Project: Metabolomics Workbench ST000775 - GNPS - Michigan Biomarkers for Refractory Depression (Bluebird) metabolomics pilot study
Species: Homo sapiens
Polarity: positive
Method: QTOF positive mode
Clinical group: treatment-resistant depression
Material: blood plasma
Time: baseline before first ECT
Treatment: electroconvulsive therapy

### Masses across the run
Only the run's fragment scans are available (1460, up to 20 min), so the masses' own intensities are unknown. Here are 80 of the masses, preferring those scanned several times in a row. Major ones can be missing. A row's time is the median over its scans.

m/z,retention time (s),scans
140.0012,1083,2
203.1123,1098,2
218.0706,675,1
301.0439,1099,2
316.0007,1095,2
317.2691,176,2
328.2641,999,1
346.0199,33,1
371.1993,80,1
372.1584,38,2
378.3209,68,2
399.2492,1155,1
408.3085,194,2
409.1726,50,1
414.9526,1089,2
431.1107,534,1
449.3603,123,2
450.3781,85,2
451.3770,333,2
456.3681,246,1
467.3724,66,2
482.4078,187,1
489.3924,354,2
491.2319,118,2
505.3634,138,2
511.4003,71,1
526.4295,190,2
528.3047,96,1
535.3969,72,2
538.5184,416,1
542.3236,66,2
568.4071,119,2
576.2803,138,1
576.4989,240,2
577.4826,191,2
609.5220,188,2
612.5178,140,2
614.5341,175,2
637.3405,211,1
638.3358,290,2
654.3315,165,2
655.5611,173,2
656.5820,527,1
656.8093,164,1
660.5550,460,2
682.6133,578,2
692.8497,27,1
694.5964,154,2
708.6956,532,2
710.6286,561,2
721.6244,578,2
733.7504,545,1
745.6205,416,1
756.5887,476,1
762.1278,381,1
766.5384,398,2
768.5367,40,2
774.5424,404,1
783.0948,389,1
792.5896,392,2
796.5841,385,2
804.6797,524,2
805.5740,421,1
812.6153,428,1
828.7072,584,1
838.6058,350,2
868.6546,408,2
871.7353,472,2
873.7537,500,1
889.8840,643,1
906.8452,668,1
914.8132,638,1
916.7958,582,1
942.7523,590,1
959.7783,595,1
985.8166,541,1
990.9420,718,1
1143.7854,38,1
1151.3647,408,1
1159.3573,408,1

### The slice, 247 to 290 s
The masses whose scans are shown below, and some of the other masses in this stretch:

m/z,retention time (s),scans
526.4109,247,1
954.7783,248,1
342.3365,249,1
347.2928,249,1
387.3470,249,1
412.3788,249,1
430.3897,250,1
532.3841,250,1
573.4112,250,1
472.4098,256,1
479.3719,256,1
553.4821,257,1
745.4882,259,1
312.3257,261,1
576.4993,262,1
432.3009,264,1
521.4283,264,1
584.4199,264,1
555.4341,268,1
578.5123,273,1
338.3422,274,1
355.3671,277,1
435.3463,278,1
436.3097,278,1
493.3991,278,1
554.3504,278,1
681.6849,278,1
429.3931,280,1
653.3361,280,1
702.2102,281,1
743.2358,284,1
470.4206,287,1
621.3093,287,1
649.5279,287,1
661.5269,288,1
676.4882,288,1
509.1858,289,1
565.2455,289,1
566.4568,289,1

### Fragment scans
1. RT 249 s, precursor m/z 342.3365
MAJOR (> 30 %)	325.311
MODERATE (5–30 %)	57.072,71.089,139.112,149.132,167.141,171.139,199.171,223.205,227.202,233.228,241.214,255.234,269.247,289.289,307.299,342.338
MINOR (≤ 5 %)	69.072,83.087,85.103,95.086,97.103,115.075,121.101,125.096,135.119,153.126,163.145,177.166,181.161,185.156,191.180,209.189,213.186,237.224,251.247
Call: Ion formula C21H44NO2+; adduct and structure open. Confidence 0.99.
Chance of each structure for C21H40O2 [M+NH4]+: 10-[(1R,2S)-2-octylcyclopropyl]decanoic acid, CCCCCCCCC1CC1CCCCCCCCCC(=O)O, p=0.10; not listed, p=0.90
Annotated peaks: 342.338: precursor; 325.311: C21H41O2+ loss of NH3; 307.299: C21H39O+ loss of H2O + NH3; 289.289: C21H37+ loss of 2 H2O + NH3; 269.247: C17H33O2+ loss of C4H11N; 255.234: C16H31O2+ loss of C5H13N; 227.202: C14H27O2+ loss of C7H17N; 213.186: C13H25O2+ loss of C8H19N; 199.171: C12H23O2+ loss of C9H21N; 171.139: C10H19O2+ loss of C11H25N; 149.132: C11H17+; 139.112: C9H15O+; 125.096: C8H13O+; 121.101: C9H13+; 97.103: C7H13+; 95.086: C7H11+

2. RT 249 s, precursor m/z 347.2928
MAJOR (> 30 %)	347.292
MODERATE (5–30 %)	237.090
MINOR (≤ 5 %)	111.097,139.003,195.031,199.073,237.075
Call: Ion formula C21H40NaO2+; adduct and structure open. Another ion of the same compound would help confirm this.

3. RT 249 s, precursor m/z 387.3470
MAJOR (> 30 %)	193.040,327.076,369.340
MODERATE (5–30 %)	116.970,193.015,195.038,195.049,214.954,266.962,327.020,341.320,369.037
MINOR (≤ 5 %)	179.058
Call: Ion formula C23H47O4+; adduct and structure open. A better scan would help confirm this.

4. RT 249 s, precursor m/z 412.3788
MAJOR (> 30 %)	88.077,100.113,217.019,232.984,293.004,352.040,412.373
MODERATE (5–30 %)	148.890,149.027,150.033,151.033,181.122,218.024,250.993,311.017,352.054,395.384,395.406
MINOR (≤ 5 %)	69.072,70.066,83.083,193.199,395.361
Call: Ion formula C25H50NO3+; adduct and structure open. Another ion of the same compound would help confirm this. Some main peaks are unassigned, so the spectrum may be mixed.

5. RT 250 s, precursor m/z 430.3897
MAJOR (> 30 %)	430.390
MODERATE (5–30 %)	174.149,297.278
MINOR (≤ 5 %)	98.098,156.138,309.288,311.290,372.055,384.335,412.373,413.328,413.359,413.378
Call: Likely formula C25H51NO4 ([M+H]+, ion C25H52NO4+). Confidence 0.97.
Chance of each structure for C25H51NO4 [M+H]+: CCCCCCCCCCCCCCCC(=O)OC(C)CN(CC(C)O)CC(C)O (in silico), p=0.17; not listed, p=0.83
Annotated peaks: 430.390: precursor; 297.278: C19H37O2+ loss of C6H15NO2; 174.149: C9H20NO2+; 156.138: C9H18NO+; 98.098: C6H12N+

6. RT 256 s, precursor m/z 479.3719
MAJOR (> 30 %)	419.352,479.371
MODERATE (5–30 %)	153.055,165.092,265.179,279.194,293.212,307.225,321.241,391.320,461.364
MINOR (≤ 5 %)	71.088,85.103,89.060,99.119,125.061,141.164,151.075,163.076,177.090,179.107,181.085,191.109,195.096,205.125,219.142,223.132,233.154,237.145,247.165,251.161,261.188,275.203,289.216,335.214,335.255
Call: Likely formula C29H50O5 ([M+H]+, ion C29H51O5+). Confidence 0.83.
Annotated peaks: 479.371: precursor; 461.364: C29H49O4+ loss of H2O; 419.352: C27H47O3+ loss of C2H4O2; 391.320: C25H43O3+ loss of C4H8O2; 293.212: C18H29O3+ loss of C11H22O2; 289.216: C19H29O2+ loss of C10H22O3; 279.194: C17H27O3+; 265.179: C16H25O3+; 223.132: C13H19O3+; 179.107: C11H15O2+; 177.090: C11H13O2+; 165.092: C10H13O2+; 163.076: C10H11O2+; 153.055: C8H9O3+; 151.075: C9H11O2+; 125.061: C7H9O2+

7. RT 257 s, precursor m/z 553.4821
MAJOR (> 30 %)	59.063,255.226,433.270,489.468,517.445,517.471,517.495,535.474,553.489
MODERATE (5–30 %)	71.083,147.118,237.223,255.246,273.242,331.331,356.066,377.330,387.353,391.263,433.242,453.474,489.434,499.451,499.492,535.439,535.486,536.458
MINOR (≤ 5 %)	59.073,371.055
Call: Precursor loses NH3 to 536.458, H2O to 535.474, 3 H2O to 499.451, CH2O2 + H2O to 489.468. Small ions: 147.118 C11H15+. No formula scored well. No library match.

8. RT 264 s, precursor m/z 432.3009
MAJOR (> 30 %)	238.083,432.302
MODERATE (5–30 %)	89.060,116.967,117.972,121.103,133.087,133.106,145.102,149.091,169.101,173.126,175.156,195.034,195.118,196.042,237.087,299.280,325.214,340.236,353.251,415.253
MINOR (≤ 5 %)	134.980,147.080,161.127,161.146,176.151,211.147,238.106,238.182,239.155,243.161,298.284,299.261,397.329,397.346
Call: Small ions: 169.101 C13H13+, 149.091 C5H13N2O3+, 145.102 C11H13+, 89.060 C4H9O2+. No formula scored well. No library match.

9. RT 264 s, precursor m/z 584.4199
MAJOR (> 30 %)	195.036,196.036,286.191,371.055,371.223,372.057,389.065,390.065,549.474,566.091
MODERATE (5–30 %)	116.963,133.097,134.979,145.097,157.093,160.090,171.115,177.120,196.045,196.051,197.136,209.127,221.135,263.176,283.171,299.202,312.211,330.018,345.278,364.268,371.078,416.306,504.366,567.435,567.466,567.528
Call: Small ions: 145.097 C6H13N2O2+, 133.097 C5H13N2O2+. No formula scored well. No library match.

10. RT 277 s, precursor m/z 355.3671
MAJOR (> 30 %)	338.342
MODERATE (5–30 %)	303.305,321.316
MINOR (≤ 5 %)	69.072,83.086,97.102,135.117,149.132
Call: Best ion formula, uncertain: C22H47N2O+. Confidence 0.81.
Annotated peaks: 338.342: C22H44NO+ loss of NH3

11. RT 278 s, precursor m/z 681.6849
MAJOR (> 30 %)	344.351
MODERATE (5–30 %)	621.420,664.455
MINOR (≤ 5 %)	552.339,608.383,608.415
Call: Tentative formulas, best first: C43H89N2O3+, score 0.24. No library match.

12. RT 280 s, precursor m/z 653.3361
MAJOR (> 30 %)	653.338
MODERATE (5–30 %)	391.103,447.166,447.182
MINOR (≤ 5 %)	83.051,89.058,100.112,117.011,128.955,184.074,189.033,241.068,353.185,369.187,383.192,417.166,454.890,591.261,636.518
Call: Small ions: 100.112 C6H14N+, 83.051 C5H7O+. No formula scored well. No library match.

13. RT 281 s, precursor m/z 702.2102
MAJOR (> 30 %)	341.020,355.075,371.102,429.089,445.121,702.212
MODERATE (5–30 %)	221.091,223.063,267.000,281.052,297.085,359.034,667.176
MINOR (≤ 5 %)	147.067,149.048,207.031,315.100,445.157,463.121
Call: Likely siloxane background ion. Confidence 0.95.

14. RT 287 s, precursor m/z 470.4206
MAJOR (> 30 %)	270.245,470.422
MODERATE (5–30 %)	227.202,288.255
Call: Likely formula C28H55NO4 ([M+H]+, ion C28H56NO4+). Confidence 0.99.
Chance of each structure for C28H55NO4 [M+H]+: 2-[dodecanoyl(2-hydroxyethyl)amino]ethyl dodecanoate, CCCCCCCCCCCC(=O)OCCN(CCO)C(=O)CCCCCCCCCCC, p=0.43; 2-(2-dodecanoyloxyethylamino)ethyl dodecanoate, CCCCCCCCCCCC(=O)OCCNCCOC(=O)CCCCCCCCCCC, p=0.08; not listed, p=0.49
Annotated peaks: 470.422: precursor; 288.255: C16H34NO3+ loss of C12H22O; 270.245: C16H32NO2+; 227.202: C14H27O2+

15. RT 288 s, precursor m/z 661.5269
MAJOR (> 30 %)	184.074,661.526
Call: Likely formula C36H73N2O6P ([M+H]+, ion C36H74N2O6P+). Confidence 0.99.
Annotated peaks: 661.526: precursor; 184.074: C5H15NO4P+

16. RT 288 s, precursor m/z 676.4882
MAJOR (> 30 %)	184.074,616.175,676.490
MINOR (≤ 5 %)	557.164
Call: Lipid: PC 28:1 (C36H70NO8P, [M+H]+).
Annotated peaks: 676.490: precursor; 184.074: C5H15NO4P+

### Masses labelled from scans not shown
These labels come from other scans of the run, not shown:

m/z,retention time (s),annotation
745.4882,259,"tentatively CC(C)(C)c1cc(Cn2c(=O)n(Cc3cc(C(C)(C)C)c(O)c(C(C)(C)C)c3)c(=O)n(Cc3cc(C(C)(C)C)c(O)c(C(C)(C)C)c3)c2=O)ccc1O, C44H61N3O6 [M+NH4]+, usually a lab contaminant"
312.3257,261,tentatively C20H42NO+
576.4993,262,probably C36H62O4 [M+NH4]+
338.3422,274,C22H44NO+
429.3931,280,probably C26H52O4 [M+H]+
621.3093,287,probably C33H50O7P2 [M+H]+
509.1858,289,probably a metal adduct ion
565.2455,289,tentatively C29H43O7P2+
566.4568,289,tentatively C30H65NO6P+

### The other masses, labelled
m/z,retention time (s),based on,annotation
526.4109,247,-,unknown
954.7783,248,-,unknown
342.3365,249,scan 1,C21H44NO2+
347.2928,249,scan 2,probably C21H40NaO2+
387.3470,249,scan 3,probably C23H47O4+
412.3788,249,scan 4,probably C25H50NO3+ (the spectrum may be mixed)
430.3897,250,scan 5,probably C25H51NO4 [M+H]+
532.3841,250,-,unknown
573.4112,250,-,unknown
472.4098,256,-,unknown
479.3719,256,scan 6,probably C29H50O5 [M+H]+
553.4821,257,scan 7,unknown
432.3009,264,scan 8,unknown
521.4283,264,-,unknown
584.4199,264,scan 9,unknown
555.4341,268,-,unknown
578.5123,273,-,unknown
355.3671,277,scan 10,tentatively C22H47N2O+
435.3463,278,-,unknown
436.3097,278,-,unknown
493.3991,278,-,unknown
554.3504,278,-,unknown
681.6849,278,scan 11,unknown
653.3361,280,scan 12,unknown
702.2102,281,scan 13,probably a siloxane background ion
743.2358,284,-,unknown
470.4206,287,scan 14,probably C28H55NO4 [M+H]+
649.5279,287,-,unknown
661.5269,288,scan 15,probably C36H73N2O6P [M+H]+
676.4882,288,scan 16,"PC 28:1, C36H70NO8P [M+H]+"